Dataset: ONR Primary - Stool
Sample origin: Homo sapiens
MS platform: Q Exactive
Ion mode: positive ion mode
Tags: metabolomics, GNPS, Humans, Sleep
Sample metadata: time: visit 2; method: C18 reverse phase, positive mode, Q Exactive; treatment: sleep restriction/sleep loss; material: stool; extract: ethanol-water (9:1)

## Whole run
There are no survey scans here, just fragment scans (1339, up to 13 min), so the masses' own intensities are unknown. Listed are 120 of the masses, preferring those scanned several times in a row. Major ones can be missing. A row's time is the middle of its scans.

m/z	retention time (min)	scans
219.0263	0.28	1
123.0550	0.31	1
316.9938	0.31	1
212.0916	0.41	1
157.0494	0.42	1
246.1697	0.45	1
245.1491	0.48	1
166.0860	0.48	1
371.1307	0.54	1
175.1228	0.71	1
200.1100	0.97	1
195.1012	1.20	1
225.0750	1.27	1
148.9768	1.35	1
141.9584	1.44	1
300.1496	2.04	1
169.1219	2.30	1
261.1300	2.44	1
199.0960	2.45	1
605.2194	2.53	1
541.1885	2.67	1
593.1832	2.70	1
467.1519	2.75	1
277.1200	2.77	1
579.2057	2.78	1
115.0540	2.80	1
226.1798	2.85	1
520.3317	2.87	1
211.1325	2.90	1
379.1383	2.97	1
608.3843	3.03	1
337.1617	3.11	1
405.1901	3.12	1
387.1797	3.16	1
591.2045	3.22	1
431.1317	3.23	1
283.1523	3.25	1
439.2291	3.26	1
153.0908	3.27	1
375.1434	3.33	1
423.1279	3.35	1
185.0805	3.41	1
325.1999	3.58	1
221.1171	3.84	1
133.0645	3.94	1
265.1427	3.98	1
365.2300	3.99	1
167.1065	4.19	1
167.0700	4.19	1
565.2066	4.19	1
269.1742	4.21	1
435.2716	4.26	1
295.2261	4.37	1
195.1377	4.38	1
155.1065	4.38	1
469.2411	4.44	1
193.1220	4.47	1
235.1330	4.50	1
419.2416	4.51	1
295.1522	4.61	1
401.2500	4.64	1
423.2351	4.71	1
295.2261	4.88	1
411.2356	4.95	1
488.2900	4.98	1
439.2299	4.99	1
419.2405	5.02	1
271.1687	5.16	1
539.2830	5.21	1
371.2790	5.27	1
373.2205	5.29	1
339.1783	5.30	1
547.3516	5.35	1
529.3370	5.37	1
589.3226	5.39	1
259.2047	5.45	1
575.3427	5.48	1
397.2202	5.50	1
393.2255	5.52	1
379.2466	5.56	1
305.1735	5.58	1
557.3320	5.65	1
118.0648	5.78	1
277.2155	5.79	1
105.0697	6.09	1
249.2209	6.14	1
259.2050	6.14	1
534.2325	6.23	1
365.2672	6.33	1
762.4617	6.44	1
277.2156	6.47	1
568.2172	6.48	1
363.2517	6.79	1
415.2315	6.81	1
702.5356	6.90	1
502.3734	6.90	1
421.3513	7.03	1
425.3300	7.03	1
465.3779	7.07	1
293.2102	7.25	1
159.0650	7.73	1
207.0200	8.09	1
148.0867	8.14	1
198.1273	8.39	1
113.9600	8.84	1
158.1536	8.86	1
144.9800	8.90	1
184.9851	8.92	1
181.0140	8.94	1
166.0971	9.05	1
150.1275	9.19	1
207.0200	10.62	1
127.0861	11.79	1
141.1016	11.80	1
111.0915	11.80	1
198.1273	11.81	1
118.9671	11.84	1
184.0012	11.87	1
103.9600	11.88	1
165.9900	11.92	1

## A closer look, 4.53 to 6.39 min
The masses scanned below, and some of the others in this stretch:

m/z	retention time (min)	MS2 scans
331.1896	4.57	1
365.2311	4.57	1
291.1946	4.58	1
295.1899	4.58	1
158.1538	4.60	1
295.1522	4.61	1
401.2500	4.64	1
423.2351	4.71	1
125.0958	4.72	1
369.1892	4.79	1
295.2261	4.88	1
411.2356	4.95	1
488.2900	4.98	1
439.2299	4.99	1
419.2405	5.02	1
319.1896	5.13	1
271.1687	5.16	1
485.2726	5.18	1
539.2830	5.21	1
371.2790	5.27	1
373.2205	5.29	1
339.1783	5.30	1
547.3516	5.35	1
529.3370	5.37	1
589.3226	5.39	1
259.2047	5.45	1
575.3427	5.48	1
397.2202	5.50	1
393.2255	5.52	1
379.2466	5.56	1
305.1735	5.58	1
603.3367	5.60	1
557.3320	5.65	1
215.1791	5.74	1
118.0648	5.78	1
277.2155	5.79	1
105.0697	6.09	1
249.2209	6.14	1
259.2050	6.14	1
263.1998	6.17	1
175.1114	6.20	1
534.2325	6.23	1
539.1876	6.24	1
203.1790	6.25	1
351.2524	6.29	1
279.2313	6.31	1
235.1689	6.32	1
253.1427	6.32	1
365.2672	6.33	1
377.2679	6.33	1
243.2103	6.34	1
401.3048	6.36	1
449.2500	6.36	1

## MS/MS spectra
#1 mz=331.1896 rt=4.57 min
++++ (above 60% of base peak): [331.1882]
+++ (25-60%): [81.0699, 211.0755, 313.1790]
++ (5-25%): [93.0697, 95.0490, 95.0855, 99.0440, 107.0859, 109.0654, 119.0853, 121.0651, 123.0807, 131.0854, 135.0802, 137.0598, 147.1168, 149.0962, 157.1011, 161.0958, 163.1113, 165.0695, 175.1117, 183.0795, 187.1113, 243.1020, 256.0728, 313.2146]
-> Ion formula C20H27O4+; adduct and structure open.
Annotated peaks:
  m/z 81.0699 C6H9+
  m/z 93.0697 C7H9+
  m/z 95.0490 C6H7O+
  m/z 95.0855 C7H11+
  m/z 99.0440 C5H7O2+
  m/z 107.0859 C8H11+
  m/z 109.0654 C7H9O+
  m/z 119.0853 C9H11+
  m/z 121.0651 C8H9O+
  m/z 123.0807 C8H11O+
  m/z 131.0854 C10H11+
  m/z 135.0802 C9H11O+
  m/z 137.0598 C8H9O2+
  m/z 147.1168 C11H15+
  m/z 149.0962 C10H13O+
  m/z 157.1011 C12H13+
  m/z 161.0958 C11H13O+
  m/z 163.1113 C11H15O+
  m/z 165.0695 C13H9+
  m/z 175.1117 C12H15O+
  m/z 183.0795 C13H11O+
  m/z 187.1113 C13H15O+
  m/z 243.1020 C15H15O3+ loss of C5H12O
  m/z 313.1790 C20H25O3+ loss of H2O
  m/z 331.1882 precursor

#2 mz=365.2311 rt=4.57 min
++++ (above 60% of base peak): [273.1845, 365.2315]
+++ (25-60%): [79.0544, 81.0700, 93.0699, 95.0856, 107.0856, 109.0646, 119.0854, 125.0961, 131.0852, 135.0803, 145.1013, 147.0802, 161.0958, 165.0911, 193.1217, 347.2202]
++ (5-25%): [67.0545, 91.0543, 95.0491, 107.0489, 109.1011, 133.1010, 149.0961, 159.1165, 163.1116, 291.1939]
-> Ion formula C21H33O5+; adduct and structure open.
Annotated peaks:
  m/z 67.0545 C5H7+
  m/z 79.0544 C6H7+
  m/z 81.0700 C6H9+
  m/z 91.0543 C7H7+
  m/z 93.0699 C7H9+
  m/z 95.0491 C6H7O+
  m/z 95.0856 C7H11+
  m/z 107.0489 C7H7O+
  m/z 107.0856 C8H11+
  m/z 109.0646 C7H9O+
  m/z 109.1011 C8H13+
  m/z 119.0854 C9H11+
  m/z 125.0961 C8H13O+
  m/z 131.0852 C10H11+
  m/z 133.1010 C10H13+
  m/z 135.0803 C9H11O+
  m/z 145.1013 C11H13+
  m/z 147.0802 C10H11O+
  m/z 149.0961 C10H13O+
  m/z 159.1165 C12H15+
  m/z 161.0958 C11H13O+
  m/z 163.1116 C11H15O+
  m/z 165.0911 C10H13O2+
  m/z 193.1217 C12H17O2+
  m/z 273.1845 C18H25O2+ loss of C3H8O3
  m/z 347.2202 C21H31O4+ loss of H2O
  m/z 365.2315 precursor

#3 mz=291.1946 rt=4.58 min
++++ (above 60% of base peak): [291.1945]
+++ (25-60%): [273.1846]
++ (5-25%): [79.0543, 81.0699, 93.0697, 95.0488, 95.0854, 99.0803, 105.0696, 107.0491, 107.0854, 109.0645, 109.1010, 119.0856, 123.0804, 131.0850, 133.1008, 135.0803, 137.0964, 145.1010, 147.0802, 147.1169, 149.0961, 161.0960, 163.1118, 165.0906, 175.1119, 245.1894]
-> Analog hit: FA 18:2;O3 | [M+H-2H2O]+ | delta -2.0157 | -H2. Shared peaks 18, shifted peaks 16. Ion formula C18H27O3+. The scaffold is a hypothesis.
Annotated peaks:
  m/z 79.0543 C6H7+
  m/z 81.0699 C6H9+
  m/z 93.0697 C7H9+
  m/z 95.0488 C6H7O+
  m/z 95.0854 C7H11+
  m/z 105.0696 C8H9+
  m/z 107.0491 C7H7O+
  m/z 107.0854 C8H11+
  m/z 109.0645 C7H9O+
  m/z 109.1010 C8H13+
  m/z 119.0856 C9H11+
  m/z 123.0804 C8H11O+
  m/z 131.0850 C10H11+
  m/z 133.1008 C10H13+
  m/z 135.0803 C9H11O+
  m/z 137.0964 C9H13O+
  m/z 145.1010 C11H13+
  m/z 147.0802 C10H11O+
  m/z 147.1169 C11H15+
  m/z 149.0961 C10H13O+
  m/z 161.0960 C11H13O+
  m/z 163.1118 C11H15O+
  m/z 245.1894 C17H25O+ loss of CH2O2
  m/z 273.1846 C18H25O2+ loss of H2O
  m/z 291.1945 precursor

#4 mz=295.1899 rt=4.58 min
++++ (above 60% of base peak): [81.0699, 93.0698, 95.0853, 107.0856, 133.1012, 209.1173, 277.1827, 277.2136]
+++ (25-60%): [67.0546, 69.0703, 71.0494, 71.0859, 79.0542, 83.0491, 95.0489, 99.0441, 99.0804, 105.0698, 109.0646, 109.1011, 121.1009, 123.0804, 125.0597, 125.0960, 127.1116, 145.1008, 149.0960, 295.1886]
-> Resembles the [M+H-H2O]+ spectrum of FA 18:3;O2 (m/z 293.2111); the precursor differs by +O -CH2. (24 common, 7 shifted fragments) Ion formula C17H27O4+. The scaffold is a hypothesis.
Annotated peaks:
  m/z 67.0546 C5H7+
  m/z 69.0703 C5H9+
  m/z 71.0494 C4H7O+
  m/z 79.0542 C6H7+
  m/z 81.0699 C6H9+
  m/z 83.0491 C5H7O+
  m/z 93.0698 C7H9+
  m/z 95.0489 C6H7O+
  m/z 95.0853 C7H11+
  m/z 99.0441 C5H7O2+
  m/z 99.0804 C6H11O+
  m/z 105.0698 C8H9+
  m/z 107.0856 C8H11+
  m/z 109.0646 C7H9O+
  m/z 109.1011 C8H13+
  m/z 121.1009 C9H13+
  m/z 123.0804 C8H11O+
  m/z 125.0597 C7H9O2+
  m/z 125.0960 C8H13O+
  m/z 133.1012 C10H13+
  m/z 145.1008 C11H13+
  m/z 149.0960 C10H13O+
  m/z 295.1886 precursor

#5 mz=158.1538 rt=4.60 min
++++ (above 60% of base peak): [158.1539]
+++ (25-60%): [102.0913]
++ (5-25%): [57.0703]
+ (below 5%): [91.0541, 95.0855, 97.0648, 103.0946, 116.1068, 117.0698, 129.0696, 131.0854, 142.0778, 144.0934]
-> C9H20NO+; most likely C9H19NO as [M+H]+. No structure assigned.
Annotated peaks:
  m/z 57.0703 C4H9+
  m/z 102.0913 C5H12NO+ loss of C4H8
  m/z 158.1539 precursor

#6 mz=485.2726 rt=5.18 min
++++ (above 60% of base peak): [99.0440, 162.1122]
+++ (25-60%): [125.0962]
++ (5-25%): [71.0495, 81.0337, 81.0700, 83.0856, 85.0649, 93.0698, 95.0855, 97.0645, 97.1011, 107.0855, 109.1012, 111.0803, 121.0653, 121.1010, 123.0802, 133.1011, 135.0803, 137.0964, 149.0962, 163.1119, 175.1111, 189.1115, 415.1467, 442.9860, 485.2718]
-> Fragments with one fitting formula: 163.1119 C11H15O+, 162.1122 C7H16NO3+, 149.0962 C10H13O+, 137.0964 C9H13O+, 135.0803 C9H11O+, 133.1011 C10H13+, 125.0962 C8H13O+, 123.0802 C8H11O+, 121.1010 C9H13+, 121.0653 C8H9O+, 111.0803 C7H11O+, 109.1012 C8H13+, 107.0855 C8H11+, 99.0440 C5H7O2+, 97.1011 C7H13+, 97.0645 C6H9O+, 95.0855 C7H11+, 93.0698 C7H9+, 85.0649 C5H9O+, 83.0856 C6H11+, 81.0700 C6H9+, 81.0337 C5H5O+, 71.0495 C4H7O+.

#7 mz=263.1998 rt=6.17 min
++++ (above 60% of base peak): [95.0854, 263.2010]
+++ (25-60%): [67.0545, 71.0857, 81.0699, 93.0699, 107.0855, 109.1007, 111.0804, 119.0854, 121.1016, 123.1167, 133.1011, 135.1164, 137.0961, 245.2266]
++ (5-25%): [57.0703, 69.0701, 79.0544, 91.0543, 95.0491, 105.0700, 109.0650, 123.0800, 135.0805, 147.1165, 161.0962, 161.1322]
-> Ion formula C17H27O2+; adduct and structure open.
Annotated peaks:
  m/z 57.0703 C4H9+
  m/z 67.0545 C5H7+
  m/z 69.0701 C5H9+
  m/z 71.0857 C5H11+
  m/z 79.0544 C6H7+
  m/z 81.0699 C6H9+
  m/z 91.0543 C7H7+
  m/z 93.0699 C7H9+
  m/z 95.0491 C6H7O+
  m/z 95.0854 C7H11+
  m/z 105.0700 C8H9+
  m/z 107.0855 C8H11+
  m/z 109.0650 C7H9O+
  m/z 109.1007 C8H13+
  m/z 111.0804 C7H11O+
  m/z 119.0854 C9H11+
  m/z 121.1016 C9H13+
  m/z 123.0800 C8H11O+
  m/z 123.1167 C9H15+
  m/z 133.1011 C10H13+
  m/z 135.0805 C9H11O+
  m/z 135.1164 C10H15+
  m/z 137.0961 C9H13O+
  m/z 147.1165 C11H15+
  m/z 161.0962 C11H13O+
  m/z 161.1322 C12H17+
  m/z 263.2010 precursor

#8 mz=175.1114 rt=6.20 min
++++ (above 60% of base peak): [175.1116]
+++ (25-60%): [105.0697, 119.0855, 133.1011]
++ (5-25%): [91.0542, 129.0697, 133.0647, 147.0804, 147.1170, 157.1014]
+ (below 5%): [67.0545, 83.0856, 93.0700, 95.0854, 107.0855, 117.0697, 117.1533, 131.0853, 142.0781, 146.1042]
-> Ion formula C12H15O+; adduct and structure open.
Annotated peaks:
  m/z 67.0545 C5H7+
  m/z 83.0856 C6H11+ loss of C6H4O
  m/z 91.0542 C7H7+ loss of C5H8O
  m/z 93.0700 C7H9+ loss of C5H6O
  m/z 95.0854 C7H11+ loss of C5H4O
  m/z 105.0697 C8H9+ loss of C4H6O
  m/z 107.0855 C8H11+ loss of C4H4O
  m/z 117.0697 C9H9+ loss of C3H6O
  m/z 119.0855 C9H11+ loss of C3H4O
  m/z 129.0697 C10H9+ loss of C2H6O
  m/z 131.0853 C10H11+ loss of C2H4O
  m/z 133.0647 C9H9O+ loss of C3H6
  m/z 133.1011 C10H13+ loss of C2H2O
  m/z 147.0804 C10H11O+ loss of C2H4
  m/z 147.1170 C11H15+ loss of CO
  m/z 157.1014 C12H13+ loss of H2O
  m/z 175.1116 precursor

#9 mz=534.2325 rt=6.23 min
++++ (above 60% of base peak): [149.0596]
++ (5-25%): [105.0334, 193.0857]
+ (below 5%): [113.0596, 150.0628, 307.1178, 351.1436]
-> C27H36NO10+; most likely C27H32O10 as [M+NH4]+. No structure assigned. Class: Benzene and substituted derivatives.
Ranked candidates for C27H32O10 [M+NH4]+:
  0.20 O=C(CCCC(=O)OCCOCCOC(=O)c1ccccc1)OCCOCCOC(=O)c1ccccc1 (in silico)
  0.80 not listed
Annotated peaks:
  m/z 105.0334 C7H5O+
  m/z 149.0596 C9H9O2+
  m/z 193.0857 C11H13O3+

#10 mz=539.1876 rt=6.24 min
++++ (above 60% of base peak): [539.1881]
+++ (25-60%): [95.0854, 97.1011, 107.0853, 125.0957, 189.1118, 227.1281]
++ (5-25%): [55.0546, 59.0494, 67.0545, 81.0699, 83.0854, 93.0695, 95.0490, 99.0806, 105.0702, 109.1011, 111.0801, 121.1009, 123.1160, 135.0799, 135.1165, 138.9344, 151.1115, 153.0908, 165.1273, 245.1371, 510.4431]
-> Elutes with scan 9, and together they fit one molecule, C27H32O10, as [M+NH4]+ there and [M+Na]+ here. That would make the ion C27H32NaO10+.
Annotated peaks:
  m/z 55.0546 C4H7+
  m/z 59.0494 C3H7O+
  m/z 67.0545 C5H7+
  m/z 81.0699 C6H9+
  m/z 83.0854 C6H11+
  m/z 93.0695 C7H9+
  m/z 95.0490 C6H7O+
  m/z 95.0854 C7H11+
  m/z 97.1011 C7H13+
  m/z 99.0806 C6H11O+
  m/z 105.0702 C8H9+
  m/z 107.0853 C8H11+
  m/z 109.1011 C8H13+
  m/z 111.0801 C7H11O+
  m/z 121.1009 C9H13+
  m/z 123.1160 C9H15+
  m/z 125.0957 C8H13O+
  m/z 135.0799 C9H11O+
  m/z 135.1165 C10H15+
  m/z 151.1115 C10H15O+
  m/z 153.0908 C9H13O2+
  m/z 165.1273 C11H17O+
  m/z 189.1118 C9H17O4+
  m/z 227.1281 C12H19O4+
  m/z 539.1881 precursor

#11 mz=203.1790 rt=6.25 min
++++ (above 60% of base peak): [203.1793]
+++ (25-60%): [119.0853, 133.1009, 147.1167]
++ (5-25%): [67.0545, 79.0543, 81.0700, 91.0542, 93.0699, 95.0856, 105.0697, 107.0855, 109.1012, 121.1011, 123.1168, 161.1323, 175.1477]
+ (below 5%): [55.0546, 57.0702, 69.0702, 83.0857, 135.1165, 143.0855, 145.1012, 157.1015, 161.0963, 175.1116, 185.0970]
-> Ion formula C15H23+; adduct and structure open.
Annotated peaks:
  m/z 55.0546 C4H7+
  m/z 57.0702 C4H9+
  m/z 67.0545 C5H7+
  m/z 69.0702 C5H9+
  m/z 79.0543 C6H7+
  m/z 81.0700 C6H9+
  m/z 83.0857 C6H11+
  m/z 91.0542 C7H7+
  m/z 93.0699 C7H9+
  m/z 95.0856 C7H11+
  m/z 105.0697 C8H9+ loss of C7H14
  m/z 107.0855 C8H11+ loss of C7H12
  m/z 109.1012 C8H13+ loss of C7H10
  m/z 119.0853 C9H11+ loss of C6H12
  m/z 121.1011 C9H13+ loss of C6H10
  m/z 123.1168 C9H15+ loss of C6H8
  m/z 133.1009 C10H13+ loss of C5H10
  m/z 135.1165 C10H15+ loss of C5H8
  m/z 145.1012 C11H13+ loss of C4H10
  m/z 147.1167 C11H15+ loss of C4H8
  m/z 161.1323 C12H17+ loss of C3H6
  m/z 175.1477 C13H19+ loss of C2H4
  m/z 203.1793 precursor

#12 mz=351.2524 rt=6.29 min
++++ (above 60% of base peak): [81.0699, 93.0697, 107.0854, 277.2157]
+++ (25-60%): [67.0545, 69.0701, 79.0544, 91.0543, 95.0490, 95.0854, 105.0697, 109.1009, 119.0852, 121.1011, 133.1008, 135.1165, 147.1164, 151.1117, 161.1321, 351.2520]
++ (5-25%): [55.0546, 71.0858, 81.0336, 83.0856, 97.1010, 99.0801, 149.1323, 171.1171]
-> Best ion formula, uncertain: C21H35O4+.
Annotated peaks:
  m/z 55.0546 C4H7+
  m/z 67.0545 C5H7+
  m/z 69.0701 C5H9+
  m/z 71.0858 C5H11+
  m/z 79.0544 C6H7+
  m/z 81.0336 C5H5O+
  m/z 81.0699 C6H9+
  m/z 83.0856 C6H11+
  m/z 91.0543 C7H7+
  m/z 93.0697 C7H9+
  m/z 95.0490 C6H7O+
  m/z 95.0854 C7H11+
  m/z 97.1010 C7H13+
  m/z 99.0801 C6H11O+
  m/z 105.0697 C8H9+
  m/z 107.0854 C8H11+
  m/z 109.1009 C8H13+
  m/z 119.0852 C9H11+
  m/z 121.1011 C9H13+
  m/z 133.1008 C10H13+
  m/z 135.1165 C10H15+
  m/z 147.1164 C11H15+
  m/z 149.1323 C11H17+
  m/z 151.1117 C10H15O+
  m/z 161.1321 C12H17+
  m/z 171.1171 C13H15+
  m/z 277.2157 C18H29O2+ loss of C3H6O2
  m/z 351.2520 precursor

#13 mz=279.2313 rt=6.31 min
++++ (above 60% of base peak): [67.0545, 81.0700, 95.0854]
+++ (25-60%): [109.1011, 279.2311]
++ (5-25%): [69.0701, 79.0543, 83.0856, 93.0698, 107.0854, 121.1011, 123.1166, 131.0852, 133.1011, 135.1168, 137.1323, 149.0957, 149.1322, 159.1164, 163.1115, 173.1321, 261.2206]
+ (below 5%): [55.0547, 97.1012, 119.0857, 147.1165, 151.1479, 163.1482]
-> Ion formula C18H31O2+; adduct and structure open. Class: Fatty Acyls.
Annotated peaks:
  m/z 55.0547 C4H7+
  m/z 67.0545 C5H7+
  m/z 69.0701 C5H9+
  m/z 79.0543 C6H7+
  m/z 81.0700 C6H9+
  m/z 83.0856 C6H11+
  m/z 93.0698 C7H9+
  m/z 95.0854 C7H11+
  m/z 97.1012 C7H13+
  m/z 107.0854 C8H11+
  m/z 109.1011 C8H13+
  m/z 119.0857 C9H11+
  m/z 121.1011 C9H13+
  m/z 123.1166 C9H15+
  m/z 131.0852 C10H11+
  m/z 133.1011 C10H13+
  m/z 135.1168 C10H15+
  m/z 137.1323 C10H17+
  m/z 147.1165 C11H15+
  m/z 149.0957 C10H13O+
  m/z 149.1322 C11H17+
  m/z 151.1479 C11H19+
  m/z 163.1115 C11H15O+
  m/z 163.1482 C12H19+
  m/z 261.2206 C18H29O+ loss of H2O
  m/z 279.2311 precursor

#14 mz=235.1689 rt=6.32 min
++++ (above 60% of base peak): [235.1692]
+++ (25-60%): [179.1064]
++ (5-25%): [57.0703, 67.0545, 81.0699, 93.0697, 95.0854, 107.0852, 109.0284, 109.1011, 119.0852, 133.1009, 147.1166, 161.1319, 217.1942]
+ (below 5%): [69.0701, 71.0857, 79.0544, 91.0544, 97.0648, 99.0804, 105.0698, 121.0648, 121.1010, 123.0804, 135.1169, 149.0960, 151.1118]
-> C15H23O2+; most likely C15H22O2 as [M+H]+. No structure assigned.
Ranked candidates for C15H22O2 [M+H]+:
  0.22 3,5-Ditert-butyl-4-hydroxybenzaldehyde, CC(C)(C)c1cc(C=O)cc(C(C)(C)C)c1O
  0.13 3,5-Di-tert-butylsalicylaldehyde, CC(C)(C)c1cc(C=O)c(O)c(C(C)(C)C)c1
  0.04 3,5-Di-tert-butylbenzoic acid, CC(C)(C)c1cc(C(=O)O)cc(C(C)(C)C)c1
  0.61 not listed
Annotated peaks:
  m/z 57.0703 C4H9+
  m/z 67.0545 C5H7+
  m/z 69.0701 C5H9+
  m/z 71.0857 C5H11+
  m/z 79.0544 C6H7+
  m/z 81.0699 C6H9+
  m/z 91.0544 C7H7+
  m/z 93.0697 C7H9+
  m/z 95.0854 C7H11+
  m/z 97.0648 C6H9O+
  m/z 99.0804 C6H11O+
  m/z 105.0698 C8H9+
  m/z 107.0852 C8H11+
  m/z 109.0284 C6H5O2+
  m/z 109.1011 C8H13+
  m/z 119.0852 C9H11+
  m/z 121.0648 C8H9O+
  m/z 121.1010 C9H13+
  m/z 123.0804 C8H11O+
  m/z 133.1009 C10H13+
  m/z 135.1169 C10H15+
  m/z 147.1166 C11H15+ loss of C4H8O2
  m/z 149.0960 C10H13O+ loss of C5H10O
  m/z 151.1118 C10H15O+ loss of C5H8O
  m/z 161.1319 C12H17+ loss of C3H6O2
  m/z 179.1064 C11H15O2+ loss of C4H8
  m/z 235.1692 precursor

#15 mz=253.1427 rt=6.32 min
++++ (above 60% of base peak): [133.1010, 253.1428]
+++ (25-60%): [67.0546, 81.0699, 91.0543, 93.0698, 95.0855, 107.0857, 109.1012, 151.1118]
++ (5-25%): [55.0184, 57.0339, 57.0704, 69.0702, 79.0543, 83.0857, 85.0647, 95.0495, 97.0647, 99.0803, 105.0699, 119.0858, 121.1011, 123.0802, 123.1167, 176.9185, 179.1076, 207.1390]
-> Ion formula C14H21O4+; adduct and structure open.
Annotated peaks:
  m/z 55.0184 C3H3O+
  m/z 57.0339 C3H5O+
  m/z 57.0704 C4H9+
  m/z 67.0546 C5H7+
  m/z 69.0702 C5H9+
  m/z 79.0543 C6H7+
  m/z 81.0699 C6H9+
  m/z 83.0857 C6H11+
  m/z 85.0647 C5H9O+
  m/z 91.0543 C7H7+
  m/z 93.0698 C7H9+
  m/z 95.0495 C6H7O+
  m/z 95.0855 C7H11+
  m/z 97.0647 C6H9O+
  m/z 99.0803 C6H11O+
  m/z 105.0699 C8H9+
  m/z 107.0857 C8H11+
  m/z 109.1012 C8H13+
  m/z 119.0858 C9H11+
  m/z 121.1011 C9H13+
  m/z 123.0802 C8H11O+
  m/z 123.1167 C9H15+
  m/z 133.1010 C10H13+
  m/z 151.1118 C10H15O+
  m/z 253.1428 precursor

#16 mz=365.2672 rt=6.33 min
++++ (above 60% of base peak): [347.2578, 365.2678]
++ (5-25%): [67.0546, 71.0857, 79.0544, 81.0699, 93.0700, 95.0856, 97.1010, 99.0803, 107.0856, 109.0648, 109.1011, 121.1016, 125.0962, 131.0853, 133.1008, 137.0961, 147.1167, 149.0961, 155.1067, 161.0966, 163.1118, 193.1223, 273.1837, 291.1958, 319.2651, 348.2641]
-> Ion formula C22H37O4+; adduct and structure open.
Annotated peaks:
  m/z 67.0546 C5H7+
  m/z 71.0857 C5H11+
  m/z 79.0544 C6H7+
  m/z 81.0699 C6H9+
  m/z 93.0700 C7H9+
  m/z 95.0856 C7H11+
  m/z 97.1010 C7H13+
  m/z 99.0803 C6H11O+
  m/z 107.0856 C8H11+
  m/z 109.0648 C7H9O+
  m/z 109.1011 C8H13+
  m/z 121.1016 C9H13+
  m/z 125.0962 C8H13O+
  m/z 131.0853 C10H11+
  m/z 133.1008 C10H13+
  m/z 137.0961 C9H13O+
  m/z 147.1167 C11H15+
  m/z 149.0961 C10H13O+
  m/z 155.1067 C9H15O2+
  m/z 161.0966 C11H13O+
  m/z 163.1118 C11H15O+
  m/z 193.1223 C12H17O2+
  m/z 291.1958 C18H27O3+ loss of C4H10O
  m/z 347.2578 C22H35O3+ loss of H2O
  m/z 365.2678 precursor

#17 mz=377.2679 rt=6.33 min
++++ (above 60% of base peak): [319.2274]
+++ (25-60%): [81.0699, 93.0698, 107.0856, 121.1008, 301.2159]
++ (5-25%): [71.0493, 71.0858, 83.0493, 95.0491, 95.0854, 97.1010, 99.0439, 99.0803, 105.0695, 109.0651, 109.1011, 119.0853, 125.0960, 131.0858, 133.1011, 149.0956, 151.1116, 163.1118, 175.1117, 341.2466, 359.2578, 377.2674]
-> Ion formula C23H37O4+; adduct and structure open.
Annotated peaks:
  m/z 71.0493 C4H7O+
  m/z 71.0858 C5H11+
  m/z 81.0699 C6H9+
  m/z 83.0493 C5H7O+
  m/z 93.0698 C7H9+
  m/z 95.0491 C6H7O+
  m/z 95.0854 C7H11+
  m/z 97.1010 C7H13+
  m/z 99.0439 C5H7O2+
  m/z 99.0803 C6H11O+
  m/z 105.0695 C8H9+
  m/z 107.0856 C8H11+
  m/z 109.0651 C7H9O+
  m/z 109.1011 C8H13+
  m/z 119.0853 C9H11+
  m/z 121.1008 C9H13+
  m/z 125.0960 C8H13O+
  m/z 131.0858 C10H11+
  m/z 133.1011 C10H13+
  m/z 149.0956 C10H13O+
  m/z 151.1116 C10H15O+
  m/z 163.1118 C11H15O+
  m/z 175.1117 C12H15O+
  m/z 301.2159 C20H29O2+ loss of C3H8O2
  m/z 319.2274 C20H31O3+ loss of C3H6O
  m/z 341.2466 C23H33O2+ loss of 2 H2O
  m/z 359.2578 C23H35O3+ loss of H2O
  m/z 377.2674 precursor

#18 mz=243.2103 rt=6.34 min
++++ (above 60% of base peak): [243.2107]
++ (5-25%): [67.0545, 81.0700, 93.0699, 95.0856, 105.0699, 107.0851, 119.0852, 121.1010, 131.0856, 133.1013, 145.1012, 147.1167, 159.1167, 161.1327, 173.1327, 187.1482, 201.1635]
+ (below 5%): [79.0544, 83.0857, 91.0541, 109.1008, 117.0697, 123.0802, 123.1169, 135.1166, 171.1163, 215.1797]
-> Ion formula C18H27+; adduct and structure open.
Ranked candidates for C18H28O [M+H-H2O]+:
  0.04 CCC=CCC=CCC=CC=CC(O)CC=CCC (in silico)
  0.03 CCC=CCC=CC=CC(O)CC=CCC=CCC (in silico)
  0.03 CCC=CCC=CCC=CCC=CC=CC(O)CC (in silico)
  0.90 not listed
Annotated peaks:
  m/z 67.0545 C5H7+
  m/z 79.0544 C6H7+
  m/z 81.0700 C6H9+
  m/z 83.0857 C6H11+
  m/z 91.0541 C7H7+
  m/z 93.0699 C7H9+
  m/z 95.0856 C7H11+
  m/z 105.0699 C8H9+
  m/z 107.0851 C8H11+
  m/z 109.1008 C8H13+
  m/z 117.0697 C9H9+
  m/z 119.0852 C9H11+
  m/z 121.1010 C9H13+
  m/z 123.1169 C9H15+
  m/z 131.0856 C10H11+
  m/z 133.1013 C10H13+
  m/z 135.1166 C10H15+
  m/z 145.1012 C11H13+ loss of C7H14
  m/z 147.1167 C11H15+ loss of C7H12
  m/z 159.1167 C12H15+ loss of C6H12
  m/z 161.1327 C12H17+ loss of C6H10
  m/z 171.1163 C13H15+ loss of C5H12
  m/z 173.1327 C13H17+ loss of C5H10
  m/z 187.1482 C14H19+ loss of C4H8
  m/z 201.1635 C15H21+ loss of C3H6
  m/z 215.1797 C16H23+ loss of C2H4
  m/z 243.2107 precursor

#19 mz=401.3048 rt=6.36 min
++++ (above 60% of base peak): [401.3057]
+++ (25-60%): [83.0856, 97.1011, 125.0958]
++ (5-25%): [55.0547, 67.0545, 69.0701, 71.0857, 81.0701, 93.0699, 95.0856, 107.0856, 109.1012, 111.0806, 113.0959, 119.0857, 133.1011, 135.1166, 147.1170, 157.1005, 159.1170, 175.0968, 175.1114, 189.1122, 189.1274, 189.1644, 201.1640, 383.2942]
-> Best ion formula, uncertain: C26H41O3+.
Annotated peaks:
  m/z 55.0547 C4H7+
  m/z 67.0545 C5H7+
  m/z 69.0701 C5H9+
  m/z 71.0857 C5H11+
  m/z 81.0701 C6H9+
  m/z 83.0856 C6H11+
  m/z 93.0699 C7H9+
  m/z 95.0856 C7H11+
  m/z 97.1011 C7H13+
  m/z 107.0856 C8H11+
  m/z 109.1012 C8H13+
  m/z 111.0806 C7H11O+
  m/z 113.0959 C7H13O+
  m/z 119.0857 C9H11+
  m/z 125.0958 C8H13O+
  m/z 133.1011 C10H13+
  m/z 135.1166 C10H15+
  m/z 147.1170 C11H15+
  m/z 157.1005 C12H13+
  m/z 159.1170 C12H15+
  m/z 175.1114 C12H15O+
  m/z 189.1274 C13H17O+
  m/z 189.1644 C14H21+
  m/z 201.1640 C15H21+
  m/z 383.2942 C26H39O2+ loss of H2O
  m/z 401.3057 precursor

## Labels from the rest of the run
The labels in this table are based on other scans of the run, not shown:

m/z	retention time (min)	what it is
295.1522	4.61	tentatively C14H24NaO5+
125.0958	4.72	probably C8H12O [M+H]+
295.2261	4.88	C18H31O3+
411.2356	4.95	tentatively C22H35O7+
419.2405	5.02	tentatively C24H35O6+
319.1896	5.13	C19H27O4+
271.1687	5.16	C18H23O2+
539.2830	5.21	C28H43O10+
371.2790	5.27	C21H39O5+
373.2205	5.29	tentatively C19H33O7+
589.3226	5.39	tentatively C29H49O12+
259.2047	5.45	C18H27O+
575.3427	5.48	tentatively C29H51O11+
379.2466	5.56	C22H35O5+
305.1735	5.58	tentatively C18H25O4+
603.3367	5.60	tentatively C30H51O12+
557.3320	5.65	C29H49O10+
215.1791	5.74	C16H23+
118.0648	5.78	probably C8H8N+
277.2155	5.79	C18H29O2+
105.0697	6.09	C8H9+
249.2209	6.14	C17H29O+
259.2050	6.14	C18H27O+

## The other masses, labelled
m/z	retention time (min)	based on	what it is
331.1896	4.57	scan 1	C20H27O4+
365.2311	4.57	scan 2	C21H33O5+
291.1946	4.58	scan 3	C18H27O3+
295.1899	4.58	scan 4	C17H27O4+
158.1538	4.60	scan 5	probably C9H19NO [M+H]+
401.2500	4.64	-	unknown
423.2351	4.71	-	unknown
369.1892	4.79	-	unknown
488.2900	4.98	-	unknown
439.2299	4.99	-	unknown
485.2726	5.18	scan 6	unknown
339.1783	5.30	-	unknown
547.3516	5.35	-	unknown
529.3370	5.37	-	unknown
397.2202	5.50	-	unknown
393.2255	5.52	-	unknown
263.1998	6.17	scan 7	C17H27O2+
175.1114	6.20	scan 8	C12H15O+
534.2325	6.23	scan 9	probably C27H32O10 [M+NH4]+
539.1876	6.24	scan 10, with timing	probably [M+Na]+ of the molecule that gives 534.2325 (C27H32O10)
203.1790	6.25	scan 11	C15H23+
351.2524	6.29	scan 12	tentatively C21H35O4+
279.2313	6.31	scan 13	C18H31O2+
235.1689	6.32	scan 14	probably C15H22O2 [M+H]+
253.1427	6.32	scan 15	C14H21O4+
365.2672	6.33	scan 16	C22H37O4+
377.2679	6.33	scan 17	C23H37O4+
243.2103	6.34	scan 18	C18H27+
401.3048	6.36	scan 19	tentatively C26H41O3+
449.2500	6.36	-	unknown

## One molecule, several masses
- At 6.23 min, 2 masses probably come from one molecule, C27H32O10: 534.2325 [M+NH4]+ and 539.1876 [M+Na]+.